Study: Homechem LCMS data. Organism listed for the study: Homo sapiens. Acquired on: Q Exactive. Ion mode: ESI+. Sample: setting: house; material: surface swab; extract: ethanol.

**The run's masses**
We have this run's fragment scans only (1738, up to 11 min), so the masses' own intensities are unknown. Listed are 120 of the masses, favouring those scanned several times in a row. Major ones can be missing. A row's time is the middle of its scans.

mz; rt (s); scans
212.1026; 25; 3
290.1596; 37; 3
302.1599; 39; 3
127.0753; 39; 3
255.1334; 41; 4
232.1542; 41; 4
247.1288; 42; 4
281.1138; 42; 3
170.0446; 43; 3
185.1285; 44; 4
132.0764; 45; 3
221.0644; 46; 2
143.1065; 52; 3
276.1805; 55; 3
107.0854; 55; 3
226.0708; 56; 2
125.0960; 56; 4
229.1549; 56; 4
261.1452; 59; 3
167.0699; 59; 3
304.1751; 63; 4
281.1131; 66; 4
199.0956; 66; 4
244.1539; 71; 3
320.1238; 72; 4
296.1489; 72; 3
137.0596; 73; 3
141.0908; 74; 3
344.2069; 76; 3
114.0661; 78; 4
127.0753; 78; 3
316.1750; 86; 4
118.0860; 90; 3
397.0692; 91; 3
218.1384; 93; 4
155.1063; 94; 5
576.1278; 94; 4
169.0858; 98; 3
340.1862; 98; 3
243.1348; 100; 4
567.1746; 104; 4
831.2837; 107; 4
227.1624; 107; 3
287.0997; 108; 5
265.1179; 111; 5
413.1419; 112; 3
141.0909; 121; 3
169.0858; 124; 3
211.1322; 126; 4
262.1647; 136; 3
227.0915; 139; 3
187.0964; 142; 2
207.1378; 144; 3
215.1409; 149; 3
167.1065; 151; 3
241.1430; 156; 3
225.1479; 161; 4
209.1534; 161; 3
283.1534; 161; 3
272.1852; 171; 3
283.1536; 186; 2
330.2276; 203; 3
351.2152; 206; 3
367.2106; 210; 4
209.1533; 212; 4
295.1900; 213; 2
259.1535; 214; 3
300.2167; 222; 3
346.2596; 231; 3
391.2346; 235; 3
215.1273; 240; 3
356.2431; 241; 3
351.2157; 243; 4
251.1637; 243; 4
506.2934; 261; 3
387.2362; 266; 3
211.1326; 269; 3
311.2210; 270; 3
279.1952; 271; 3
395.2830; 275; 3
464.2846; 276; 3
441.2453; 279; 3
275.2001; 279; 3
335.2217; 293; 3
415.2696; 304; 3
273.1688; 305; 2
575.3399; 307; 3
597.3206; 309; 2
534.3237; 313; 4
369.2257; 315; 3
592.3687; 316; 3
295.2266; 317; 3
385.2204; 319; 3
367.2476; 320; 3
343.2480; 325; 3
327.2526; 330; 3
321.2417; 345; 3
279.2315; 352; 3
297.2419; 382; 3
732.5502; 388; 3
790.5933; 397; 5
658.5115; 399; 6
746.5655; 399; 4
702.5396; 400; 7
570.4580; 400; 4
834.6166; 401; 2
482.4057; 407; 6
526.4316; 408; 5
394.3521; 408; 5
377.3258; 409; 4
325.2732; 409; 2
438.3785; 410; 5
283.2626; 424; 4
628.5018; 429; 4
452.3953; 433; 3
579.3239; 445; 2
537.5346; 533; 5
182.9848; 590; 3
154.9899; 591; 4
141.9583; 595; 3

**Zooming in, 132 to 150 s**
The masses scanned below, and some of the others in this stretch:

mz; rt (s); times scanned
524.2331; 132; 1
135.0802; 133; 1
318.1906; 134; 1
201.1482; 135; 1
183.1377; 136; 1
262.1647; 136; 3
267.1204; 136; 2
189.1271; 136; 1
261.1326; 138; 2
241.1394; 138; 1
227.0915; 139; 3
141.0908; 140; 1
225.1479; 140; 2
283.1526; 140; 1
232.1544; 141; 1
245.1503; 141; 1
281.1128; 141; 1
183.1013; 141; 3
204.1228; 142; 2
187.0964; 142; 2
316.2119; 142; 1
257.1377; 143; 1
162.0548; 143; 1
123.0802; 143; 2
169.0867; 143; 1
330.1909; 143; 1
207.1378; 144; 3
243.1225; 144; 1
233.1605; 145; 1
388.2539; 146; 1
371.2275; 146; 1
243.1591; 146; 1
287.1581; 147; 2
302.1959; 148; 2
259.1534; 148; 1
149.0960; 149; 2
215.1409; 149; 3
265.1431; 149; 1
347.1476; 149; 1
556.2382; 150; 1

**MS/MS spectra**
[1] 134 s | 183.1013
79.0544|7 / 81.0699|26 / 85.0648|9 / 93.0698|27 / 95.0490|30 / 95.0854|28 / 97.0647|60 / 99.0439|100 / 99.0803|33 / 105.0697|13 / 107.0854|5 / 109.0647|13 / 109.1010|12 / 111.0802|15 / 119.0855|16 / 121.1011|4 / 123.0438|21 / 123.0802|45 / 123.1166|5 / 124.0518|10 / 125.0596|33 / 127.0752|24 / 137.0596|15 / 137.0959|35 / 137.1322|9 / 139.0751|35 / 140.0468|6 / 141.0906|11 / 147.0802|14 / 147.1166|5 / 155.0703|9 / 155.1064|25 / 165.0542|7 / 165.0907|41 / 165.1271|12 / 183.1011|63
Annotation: Composition C10H15O3+; not identified further. Confidence 1.00.
Peak formulas, by exact mass: 79.0544 C6H7+ (loss of C4H8O3); 81.0699 C6H9+ (loss of C4H6O3); 85.0648 C5H9O+ (loss of C5H6O2); 93.0698 C7H9+ (loss of C3H6O3); 95.0490 C6H7O+ (loss of C4H8O2); 95.0854 C7H11+ (loss of C3H4O3); 97.0647 C6H9O+ (loss of C4H6O2); 99.0439 C5H7O2+ (loss of C5H8O); 99.0803 C6H11O+ (loss of C4H4O2); 105.0697 C8H9+ (loss of C2H6O3); 107.0854 C8H11+ (loss of C2H4O3); 109.0647 C7H9O+ (loss of C3H6O2); 109.1010 C8H13+ (loss of C2H2O3); 111.0802 C7H11O+ (loss of C3H4O2); 119.0855 C9H11+ (loss of CH2O2 + H2O); 121.1011 C9H13+ (loss of CH2O3); 123.0438 C7H7O2+ (loss of C3H8O); 123.0802 C8H11O+ (loss of C2H4O2); 124.0518 C7H8O2+•; 125.0596 C7H9O2+ (loss of C3H6O); 127.0752 C7H11O2+ (loss of C3H4O); 137.0596 C8H9O2+ (loss of C2H6O); 137.0959 C9H13O+ (loss of CH2O2); 139.0751 C8H11O2+ (loss of C2H4O); 141.0906 C8H13O2+ (loss of C2H2O); 147.0802 C10H11O+ (loss of 2 H2O); 155.0703 C8H11O3+ (loss of C2H4); 155.1064 C9H15O2+ (loss of CO); 165.0907 C10H13O2+ (loss of H2O); 183.1011 C10H15O3+ precursor

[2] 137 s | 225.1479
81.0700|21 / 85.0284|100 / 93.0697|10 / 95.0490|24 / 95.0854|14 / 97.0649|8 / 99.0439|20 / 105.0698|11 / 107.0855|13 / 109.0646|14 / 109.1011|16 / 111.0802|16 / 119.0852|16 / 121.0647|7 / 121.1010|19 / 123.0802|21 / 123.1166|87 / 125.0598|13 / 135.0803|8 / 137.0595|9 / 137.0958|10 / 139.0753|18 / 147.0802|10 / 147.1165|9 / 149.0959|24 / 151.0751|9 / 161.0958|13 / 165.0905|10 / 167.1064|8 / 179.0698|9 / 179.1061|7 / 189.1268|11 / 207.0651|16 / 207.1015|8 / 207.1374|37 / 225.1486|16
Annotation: Composition C13H21O3+; not identified further. Confidence 1.00.
Peak formulas, by exact mass: 81.0700 C6H9+ (loss of C7H12O3); 85.0284 C4H5O2+ (loss of C9H16O); 93.0697 C7H9+ (loss of C6H12O3); 95.0490 C6H7O+ (loss of C7H14O2); 95.0854 C7H11+ (loss of C6H10O3); 97.0649 C6H9O+ (loss of C7H12O2); 99.0439 C5H7O2+ (loss of C8H14O); 105.0698 C8H9+ (loss of C5H12O3); 107.0855 C8H11+ (loss of C5H10O3); 109.0646 C7H9O+ (loss of C6H12O2); 109.1011 C8H13+ (loss of C5H8O3); 111.0802 C7H11O+ (loss of C6H10O2); 119.0852 C9H11+ (loss of C4H10O3); 121.0647 C8H9O+ (loss of C5H12O2); 121.1010 C9H13+ (loss of C4H8O3); 123.0802 C8H11O+ (loss of C5H10O2); 123.1166 C9H15+ (loss of C4H6O3); 125.0598 C7H9O2+ (loss of C6H12O); 137.0595 C8H9O2+ (loss of C5H12O); 137.0958 C9H13O+ (loss of C4H8O2); 139.0753 C8H11O2+ (loss of C5H10O); 147.0802 C10H11O+; 147.1165 C11H15+ (loss of C2H6O3); 149.0959 C10H13O+ (loss of C3H8O2); 151.0751 C9H11O2+ (loss of C4H10O); 161.0958 C11H13O+; 165.0905 C10H13O2+ (loss of C3H8O); 167.1064 C10H15O2+ (loss of C3H6O); 179.1061 C11H15O2+ (loss of C2H6O); 189.1268 C13H17O+ (loss of 2 H2O); 207.1374 C13H19O2+ (loss of H2O); 225.1486 C13H21O3+ precursor

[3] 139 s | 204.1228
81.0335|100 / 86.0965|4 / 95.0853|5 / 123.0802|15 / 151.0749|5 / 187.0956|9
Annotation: Composition C9H18NO4+; not identified further. Confidence 1.00.
Peak formulas, by exact mass: 81.0335 C5H5O+; 95.0853 C7H11+ (loss of C2H7NO4); 123.0802 C8H11O+; 151.0749 C9H11O2+ (loss of 2 H2O + NH3); 187.0956 C9H15O4+ (loss of NH3)

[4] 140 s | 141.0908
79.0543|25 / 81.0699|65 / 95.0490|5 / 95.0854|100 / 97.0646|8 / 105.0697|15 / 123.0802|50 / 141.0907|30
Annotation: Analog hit: Terrein | CC=CC1=CC(=O)C(O)C1O | [M+H]+ | delta -13.9793 | +H2 -O. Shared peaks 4, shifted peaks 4. That gives C8H12O2 ([M+H]+). Most simply a carbonyl reduced to CH2, position undetermined.
Peak formulas, by exact mass: 79.0543 C6H7+ (loss of C2H6O2); 81.0699 C6H9+ (loss of C2H4O2); 95.0490 C6H7O+ (loss of C2H6O); 95.0854 C7H11+ (loss of CH2O2); 97.0646 C6H9O+ (loss of C2H4O); 105.0697 C8H9+ (loss of 2 H2O); 123.0802 C8H11O+ (loss of H2O); 141.0907 C8H13O2+ precursor

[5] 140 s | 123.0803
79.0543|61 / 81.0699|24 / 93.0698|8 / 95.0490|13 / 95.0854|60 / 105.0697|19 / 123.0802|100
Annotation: Composition C8H11O+; not identified further. Confidence 1.00.
Peak formulas, by exact mass: 79.0543 C6H7+ (loss of C2H4O); 81.0699 C6H9+ (loss of C2H2O); 93.0698 C7H9+ (loss of CH2O); 95.0490 C6H7O+ (loss of C2H4); 95.0854 C7H11+ (loss of CO); 105.0697 C8H9+ (loss of H2O); 123.0802 C8H11O+ precursor

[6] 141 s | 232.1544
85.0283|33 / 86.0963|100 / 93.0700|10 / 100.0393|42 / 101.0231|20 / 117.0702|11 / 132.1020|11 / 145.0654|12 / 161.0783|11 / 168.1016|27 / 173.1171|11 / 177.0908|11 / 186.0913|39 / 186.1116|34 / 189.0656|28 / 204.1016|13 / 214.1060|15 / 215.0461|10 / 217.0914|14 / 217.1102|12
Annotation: Best ion formula, uncertain: C11H22NO4+. Confidence 0.83.
Peak formulas, by exact mass: 85.0283 C4H5O2+ (loss of C7H17NO2); 86.0963 C5H12N+ (loss of C6H10O4); 93.0700 C7H9+; 100.0393 C4H6NO2+ (loss of C7H16O2); 101.0231 C4H5O3+ (loss of C7H17NO); 117.0702 C9H9+; 132.1020 C6H14NO2+ (loss of C5H8O2); 168.1016 C9H14NO2+; 173.1171 C9H17O3+ (loss of C2H5NO); 186.1116 C9H16NO3+ (loss of C2H6O)

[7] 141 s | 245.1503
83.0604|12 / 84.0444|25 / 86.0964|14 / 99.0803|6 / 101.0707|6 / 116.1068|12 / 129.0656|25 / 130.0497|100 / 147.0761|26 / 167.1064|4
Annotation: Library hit: CCCCCC(=O)NC(CCC(N)=O)C(=O)O; C11H20N2O4; [M+H]+.
Peak formulas, by exact mass: 83.0604 C4H7N2+ (loss of C7H14O4); 84.0444 C4H6NO+ (loss of C7H15NO3); 86.0964 C5H12N+ (loss of C6H9NO4); 99.0803 C6H11O+ (loss of C5H10N2O3); 101.0707 C4H9N2O+ (loss of C7H12O3); 116.1068 C6H14NO+ (loss of C5H7NO3); 129.0656 C5H9N2O2+ (loss of C6H12O2); 130.0497 C5H8NO3+ (loss of C6H13NO); 147.0761 C5H11N2O3+ (loss of C6H10O)

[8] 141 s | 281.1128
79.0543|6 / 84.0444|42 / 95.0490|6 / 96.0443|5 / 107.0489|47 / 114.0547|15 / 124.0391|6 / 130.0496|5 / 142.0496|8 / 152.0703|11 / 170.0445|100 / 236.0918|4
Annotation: C13H17N2O5+; most likely C13H16N2O5 as [M+H]+. No structure assigned. Confidence 0.96.
Structure candidates for C13H16N2O5 [M+H]+, most likely first: 5-amino-5-oxo-2-[(2-phenoxyacetyl)amino]pentanoic acid, NC(=O)CCC(NC(=O)COc1ccccc1)C(=O)O (in silico), p=0.22; other, p=0.78
Peak formulas, by exact mass: 79.0543 C6H7+; 84.0444 C4H6NO+ (loss of C9H11NO4); 95.0490 C6H7O+ (loss of C7H10N2O4); 96.0443 C5H6NO+ (loss of C8H11NO4); 107.0489 C7H7O+ (loss of C6H10N2O4); 114.0547 C5H8NO2+ (loss of C8H9NO3); 124.0391 C6H6NO2+ (loss of C7H11NO3); 130.0496 C5H8NO3+ (loss of C8H9NO2); 142.0496 C6H8NO3+ (loss of C7H9NO2); 152.0703 C8H10NO2+ (loss of C5H7NO3); 170.0445 C7H8NO4+ (loss of C6H9NO); 236.0918 C12H14NO4+ (loss of CH3NO)

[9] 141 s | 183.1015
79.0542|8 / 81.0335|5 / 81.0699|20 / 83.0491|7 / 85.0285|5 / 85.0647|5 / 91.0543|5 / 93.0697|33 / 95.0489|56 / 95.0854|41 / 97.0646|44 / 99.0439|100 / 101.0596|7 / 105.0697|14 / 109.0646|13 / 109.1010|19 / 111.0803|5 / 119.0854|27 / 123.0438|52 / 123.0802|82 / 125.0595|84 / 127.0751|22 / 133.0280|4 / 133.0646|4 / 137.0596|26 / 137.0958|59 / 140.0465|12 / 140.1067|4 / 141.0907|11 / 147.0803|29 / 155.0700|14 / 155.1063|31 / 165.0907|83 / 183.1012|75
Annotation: Composition C10H15O3+; not identified further. Confidence 1.00.
Peak formulas, by exact mass: 79.0542 C6H7+ (loss of C4H8O3); 81.0335 C5H5O+ (loss of C5H10O2); 81.0699 C6H9+ (loss of C4H6O3); 83.0491 C5H7O+ (loss of C5H8O2); 85.0285 C4H5O2+ (loss of C6H10O); 85.0647 C5H9O+ (loss of C5H6O2); 91.0543 C7H7+ (loss of C3H8O3); 93.0697 C7H9+ (loss of C3H6O3); 95.0489 C6H7O+ (loss of C4H8O2); 95.0854 C7H11+ (loss of C3H4O3); 97.0646 C6H9O+ (loss of C4H6O2); 99.0439 C5H7O2+ (loss of C5H8O); 101.0596 C5H9O2+ (loss of C5H6O); 105.0697 C8H9+ (loss of C2H6O3); 109.0646 C7H9O+ (loss of C3H6O2); 109.1010 C8H13+ (loss of C2H2O3); 111.0803 C7H11O+ (loss of C3H4O2); 119.0854 C9H11+ (loss of CH2O2 + H2O); 123.0438 C7H7O2+ (loss of C3H8O); 123.0802 C8H11O+ (loss of C2H4O2); 125.0595 C7H9O2+ (loss of C3H6O); 127.0751 C7H11O2+ (loss of C3H4O); 133.0646 C9H9O+; 137.0596 C8H9O2+ (loss of C2H6O); 137.0958 C9H13O+ (loss of CH2O2); 140.0465 C7H8O3+•; 141.0907 C8H13O2+ (loss of C2H2O); 147.0803 C10H11O+ (loss of 2 H2O); 155.0700 C8H11O3+ (loss of C2H4); 155.1063 C9H15O2+ (loss of CO); 165.0907 C10H13O2+ (loss of H2O); 183.1012 C10H15O3+ precursor

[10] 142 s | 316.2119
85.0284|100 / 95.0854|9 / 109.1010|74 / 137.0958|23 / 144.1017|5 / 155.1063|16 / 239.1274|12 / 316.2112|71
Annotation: acylcarnitine; CAR 9:1;O; C16H29NO5; [M+H]+.
Peak formulas, by exact mass: 85.0284 C4H5O2+; 95.0854 C7H11+; 109.1010 C8H13+; 137.0958 C9H13O+ (loss of C7H17NO4); 144.1017 C7H14NO2+ (loss of C9H16O3); 155.1063 C9H15O2+ (loss of C7H15NO3); 239.1274 C13H19O4+; 316.2112 C16H30NO5+ precursor

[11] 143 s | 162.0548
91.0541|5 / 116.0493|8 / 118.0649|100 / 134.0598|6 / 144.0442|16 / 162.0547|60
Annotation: C9H7NO2, seen as [M+H]+. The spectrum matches Indole-3-carboxylic acid, O=C(O)c1c[nH]c2ccccc12 (MSI level 2).
Peak formulas, by exact mass: 91.0541 C7H7+ (loss of C2HNO2); 116.0493 C8H6N+ (loss of CH2O2); 118.0649 C8H8N+ (loss of CO2); 134.0598 C8H8NO+ (loss of CO); 144.0442 C9H6NO+ (loss of H2O); 162.0547 C9H8NO2+ precursor

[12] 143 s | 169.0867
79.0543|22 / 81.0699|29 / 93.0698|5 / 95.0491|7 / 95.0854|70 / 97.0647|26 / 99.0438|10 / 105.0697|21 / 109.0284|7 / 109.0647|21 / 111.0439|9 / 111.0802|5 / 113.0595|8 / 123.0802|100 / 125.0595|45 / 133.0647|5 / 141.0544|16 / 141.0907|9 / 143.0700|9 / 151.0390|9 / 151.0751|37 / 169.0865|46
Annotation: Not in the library, but it fragments like Terrein (CCCC1CC(=O)C(=O)C1=O) offset by +14.0157 = +CH2. (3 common, 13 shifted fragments) Ion C9H13O3+, neutral C9H12O3. Treat the relationship as a lead only.
Peak formulas, by exact mass: 79.0543 C6H7+ (loss of C3H6O3); 81.0699 C6H9+ (loss of C3H4O3); 93.0698 C7H9+ (loss of C2H4O3); 95.0491 C6H7O+ (loss of C3H6O2); 95.0854 C7H11+ (loss of C2H2O3); 97.0647 C6H9O+ (loss of C3H4O2); 99.0438 C5H7O2+ (loss of C4H6O); 105.0697 C8H9+ (loss of CH2O2 + H2O); 109.0284 C6H5O2+ (loss of C3H8O); 109.0647 C7H9O+ (loss of C2H4O2); 111.0439 C6H7O2+ (loss of C3H6O); 111.0802 C7H11O+ (loss of C2H2O2); 123.0802 C8H11O+ (loss of CH2O2); 125.0595 C7H9O2+ (loss of C2H4O); 133.0647 C9H9O+ (loss of 2 H2O); 141.0907 C8H13O2+ (loss of CO); 151.0751 C9H11O2+ (loss of H2O); 169.0865 C9H13O3+ precursor

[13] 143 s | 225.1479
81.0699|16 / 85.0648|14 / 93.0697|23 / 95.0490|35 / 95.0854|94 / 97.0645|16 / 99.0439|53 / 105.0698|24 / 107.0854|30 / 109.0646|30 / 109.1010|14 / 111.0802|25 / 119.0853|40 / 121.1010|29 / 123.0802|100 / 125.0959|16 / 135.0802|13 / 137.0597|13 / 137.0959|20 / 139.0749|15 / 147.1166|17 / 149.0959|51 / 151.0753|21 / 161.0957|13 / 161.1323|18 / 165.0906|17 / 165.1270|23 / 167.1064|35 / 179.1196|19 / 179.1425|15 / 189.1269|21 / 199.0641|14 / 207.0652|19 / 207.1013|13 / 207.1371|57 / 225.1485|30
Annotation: C13H21O3+; most likely C13H20O3 as [M+H]+. No structure assigned. Confidence 0.88.
Peak formulas, by exact mass: 81.0699 C6H9+ (loss of C7H12O3); 85.0648 C5H9O+ (loss of C8H12O2); 93.0697 C7H9+ (loss of C6H12O3); 95.0490 C6H7O+ (loss of C7H14O2); 95.0854 C7H11+ (loss of C6H10O3); 97.0645 C6H9O+ (loss of C7H12O2); 99.0439 C5H7O2+ (loss of C8H14O); 105.0698 C8H9+ (loss of C5H12O3); 107.0854 C8H11+ (loss of C5H10O3); 109.0646 C7H9O+ (loss of C6H12O2); 109.1010 C8H13+ (loss of C5H8O3); 111.0802 C7H11O+ (loss of C6H10O2); 119.0853 C9H11+ (loss of C4H10O3); 121.1010 C9H13+ (loss of C4H8O3); 123.0802 C8H11O+ (loss of C5H10O2); 137.0597 C8H9O2+ (loss of C5H12O); 137.0959 C9H13O+ (loss of C4H8O2); 139.0749 C8H11O2+ (loss of C5H10O); 147.1166 C11H15+ (loss of C2H6O3); 149.0959 C10H13O+ (loss of C3H8O2); 151.0753 C9H11O2+ (loss of C4H10O); 161.0957 C11H13O+; 161.1323 C12H17+ (loss of CH2O2 + H2O); 165.0906 C10H13O2+ (loss of C3H8O); 165.1270 C11H17O+ (loss of C2H4O2); 167.1064 C10H15O2+ (loss of C3H6O); 179.1425 C12H19O+ (loss of CH2O2); 189.1269 C13H17O+ (loss of 2 H2O); 207.1371 C13H19O2+ (loss of H2O); 225.1485 C13H21O3+ precursor

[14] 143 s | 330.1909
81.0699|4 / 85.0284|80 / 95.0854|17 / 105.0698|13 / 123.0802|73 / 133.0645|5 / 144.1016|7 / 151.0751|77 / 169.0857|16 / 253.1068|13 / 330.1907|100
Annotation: CAR 9:2;O2, C16H27NO6, [M+H]+; acylcarnitine by its class-specific fragments. The places of the oxygens and of any double bond are not determined.
Peak formulas, by exact mass: 81.0699 C6H9+; 85.0284 C4H5O2+; 95.0854 C7H11+; 105.0698 C8H9+; 123.0802 C8H11O+; 133.0645 C9H9O+; 144.1016 C7H14NO2+ (loss of C9H14O4); 151.0751 C9H11O2+ (loss of C7H17NO4); 169.0857 C9H13O3+ (loss of C7H15NO3); 253.1068 C13H17O5+; 330.1907 C16H28NO6+ precursor

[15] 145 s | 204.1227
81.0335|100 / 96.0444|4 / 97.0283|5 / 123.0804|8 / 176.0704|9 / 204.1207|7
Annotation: Composition C9H18NO4+; not identified further. Confidence 1.00.
Peak formulas, by exact mass: 81.0335 C5H5O+; 96.0444 C5H6NO+; 97.0283 C5H5O2+; 123.0804 C8H11O+; 204.1207 C9H18NO4+ precursor

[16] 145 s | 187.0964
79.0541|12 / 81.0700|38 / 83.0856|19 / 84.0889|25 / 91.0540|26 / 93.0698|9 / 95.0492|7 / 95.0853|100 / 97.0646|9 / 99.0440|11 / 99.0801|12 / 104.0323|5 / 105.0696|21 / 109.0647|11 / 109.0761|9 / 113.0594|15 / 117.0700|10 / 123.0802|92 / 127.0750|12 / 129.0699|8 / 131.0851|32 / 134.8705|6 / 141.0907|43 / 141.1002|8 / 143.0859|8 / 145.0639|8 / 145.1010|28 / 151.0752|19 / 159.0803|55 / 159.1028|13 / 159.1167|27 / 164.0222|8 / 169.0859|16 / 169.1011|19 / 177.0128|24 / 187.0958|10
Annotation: Composition C9H15O4+; not identified further. Confidence 1.00.
Peak formulas, by exact mass: 79.0541 C6H7+ (loss of C3H8O4); 81.0700 C6H9+ (loss of C3H6O4); 83.0856 C6H11+ (loss of C3H4O4); 91.0540 C7H7+; 93.0698 C7H9+ (loss of C2H6O4); 95.0492 C6H7O+ (loss of C3H8O3); 95.0853 C7H11+ (loss of C2H4O4); 97.0646 C6H9O+ (loss of C3H6O3); 99.0440 C5H7O2+ (loss of C4H8O2); 99.0801 C6H11O+ (loss of C3H4O3); 105.0696 C8H9+; 109.0647 C7H9O+ (loss of C2H6O3); 113.0594 C6H9O2+ (loss of C3H6O2); 123.0802 C8H11O+ (loss of CH2O2 + H2O); 127.0750 C7H11O2+ (loss of C2H4O2); 141.0907 C8H13O2+ (loss of CH2O2); 151.0752 C9H11O2+ (loss of 2 H2O); 169.0859 C9H13O3+ (loss of H2O); 187.0958 C9H15O4+ precursor

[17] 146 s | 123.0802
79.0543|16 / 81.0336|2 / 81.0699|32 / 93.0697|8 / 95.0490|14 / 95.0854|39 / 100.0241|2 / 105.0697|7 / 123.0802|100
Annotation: Composition C8H11O+; not identified further. Confidence 1.00.
Peak formulas, by exact mass: 79.0543 C6H7+ (loss of C2H4O); 81.0336 C5H5O+ (loss of C3H6); 81.0699 C6H9+ (loss of C2H2O); 93.0697 C7H9+ (loss of CH2O); 95.0490 C6H7O+ (loss of C2H4); 95.0854 C7H11+ (loss of CO); 105.0697 C8H9+ (loss of H2O); 123.0802 C8H11O+ precursor

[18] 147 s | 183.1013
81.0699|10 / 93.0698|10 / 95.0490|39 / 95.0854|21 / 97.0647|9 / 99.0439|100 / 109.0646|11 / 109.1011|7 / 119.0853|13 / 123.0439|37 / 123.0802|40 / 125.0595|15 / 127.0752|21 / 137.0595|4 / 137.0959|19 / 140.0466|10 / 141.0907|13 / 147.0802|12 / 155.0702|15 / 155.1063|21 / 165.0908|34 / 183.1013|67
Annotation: Composition C10H15O3+; not identified further. Confidence 1.00.
Peak formulas, by exact mass: 81.0699 C6H9+ (loss of C4H6O3); 93.0698 C7H9+ (loss of C3H6O3); 95.0490 C6H7O+ (loss of C4H8O2); 95.0854 C7H11+ (loss of C3H4O3); 97.0647 C6H9O+ (loss of C4H6O2); 99.0439 C5H7O2+ (loss of C5H8O); 109.0646 C7H9O+ (loss of C3H6O2); 109.1011 C8H13+ (loss of C2H2O3); 119.0853 C9H11+ (loss of CH2O2 + H2O); 123.0439 C7H7O2+ (loss of C3H8O); 123.0802 C8H11O+ (loss of C2H4O2); 125.0595 C7H9O2+ (loss of C3H6O); 127.0752 C7H11O2+ (loss of C3H4O); 137.0595 C8H9O2+ (loss of C2H6O); 137.0959 C9H13O+ (loss of CH2O2); 140.0466 C7H8O3+•; 141.0907 C8H13O2+ (loss of C2H2O); 147.0802 C10H11O+ (loss of 2 H2O); 155.0702 C8H11O3+ (loss of C2H4); 155.1063 C9H15O2+ (loss of CO); 165.0908 C10H13O2+ (loss of H2O); 183.1013 C10H15O3+ precursor

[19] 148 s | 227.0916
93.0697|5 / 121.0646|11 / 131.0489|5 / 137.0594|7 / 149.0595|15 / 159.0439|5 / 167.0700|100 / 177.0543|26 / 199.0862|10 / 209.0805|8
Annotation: C11H15O5+; most likely C11H14O5 as [M+H]+. No structure assigned. Confidence 0.96.
Peak formulas, by exact mass: 93.0697 C7H9+ (loss of C4H6O5); 121.0646 C8H9O+ (loss of C3H6O4); 131.0489 C9H7O+; 137.0594 C8H9O2+ (loss of C3H6O3); 149.0595 C9H9O2+ (loss of C2H6O3); 159.0439 C10H7O2+; 167.0700 C9H11O3+ (loss of C2H4O2); 177.0543 C10H9O3+; 209.0805 C11H13O4+ (loss of H2O)

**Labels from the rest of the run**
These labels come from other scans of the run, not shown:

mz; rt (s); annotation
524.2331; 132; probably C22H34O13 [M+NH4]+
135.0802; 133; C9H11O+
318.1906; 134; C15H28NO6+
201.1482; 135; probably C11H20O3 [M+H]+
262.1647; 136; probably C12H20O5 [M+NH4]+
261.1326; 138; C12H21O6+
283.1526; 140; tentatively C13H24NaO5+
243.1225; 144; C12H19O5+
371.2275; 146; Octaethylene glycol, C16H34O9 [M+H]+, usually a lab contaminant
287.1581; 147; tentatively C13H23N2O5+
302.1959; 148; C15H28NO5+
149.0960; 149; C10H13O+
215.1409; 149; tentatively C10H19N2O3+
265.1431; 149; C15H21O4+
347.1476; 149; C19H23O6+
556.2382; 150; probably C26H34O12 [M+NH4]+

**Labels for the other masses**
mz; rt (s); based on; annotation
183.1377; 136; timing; probably [M+H-H2O]+ of the molecule that gives 201.1482 (C11H20O3)
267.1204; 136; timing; probably [M+Na]+ of the molecule that gives 262.1647 (C12H20O5)
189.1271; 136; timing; probably [M+H-2H2O]+ of the molecule that gives 225.1479 (C13H20O3)
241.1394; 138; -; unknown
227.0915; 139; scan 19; probably C11H14O5 [M+H]+
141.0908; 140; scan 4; probably C8H12O2 [M+H]+
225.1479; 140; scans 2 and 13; probably C13H20O3 [M+H]+
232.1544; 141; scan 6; tentatively C11H22NO4+
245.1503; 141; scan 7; putatively CCCCCC(=O)NC(CCC(N)=O)C(=O)O, C11H20N2O4 [M+H]+
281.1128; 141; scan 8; probably C13H16N2O5 [M+H]+
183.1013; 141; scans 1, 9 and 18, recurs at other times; C10H15O3+ (perhaps background, or a peak's tail)
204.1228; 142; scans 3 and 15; C9H18NO4+
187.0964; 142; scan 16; C9H15O4+
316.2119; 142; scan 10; CAR 9:1;O, C16H29NO5 [M+H]+
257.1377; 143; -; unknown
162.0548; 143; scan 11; putatively Indole-3-carboxylic acid, C9H7NO2 [M+H]+
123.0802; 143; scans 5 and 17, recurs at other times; C8H11O+ (perhaps background, or a peak's tail)
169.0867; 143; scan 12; C9H13O3+
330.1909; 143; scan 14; CAR 9:2;O2, C16H27NO6 [M+H]+
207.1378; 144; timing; probably [M+H-H2O]+ of the molecule that gives 225.1479 (C13H20O3)
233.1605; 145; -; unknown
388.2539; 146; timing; probably [M+NH4]+ of the molecule that gives 371.2275 (Octaethylene glycol), usually a lab contaminant
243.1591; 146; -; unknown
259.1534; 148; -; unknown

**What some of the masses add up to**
- At 135 s, 2 masses probably come from one molecule, C11H20O3: 201.1482 [M+H]+ and 183.1377 [M+H-H2O]+.
- At 136 s, 2 masses probably come from one molecule, C12H20O5: 262.1647 [M+NH4]+ and 267.1204 [M+Na]+.
- At 140 s, 3 masses probably come from one molecule, C13H20O3: 225.1479 [M+H]+, 207.1378 [M+H-H2O]+ and 189.1271 [M+H-2H2O]+.
- At 146 s, 2 masses probably come from one molecule, Octaethylene glycol (C16H34O9), usually a lab contaminant: 371.2275 [M+H]+ and 388.2539 [M+NH4]+.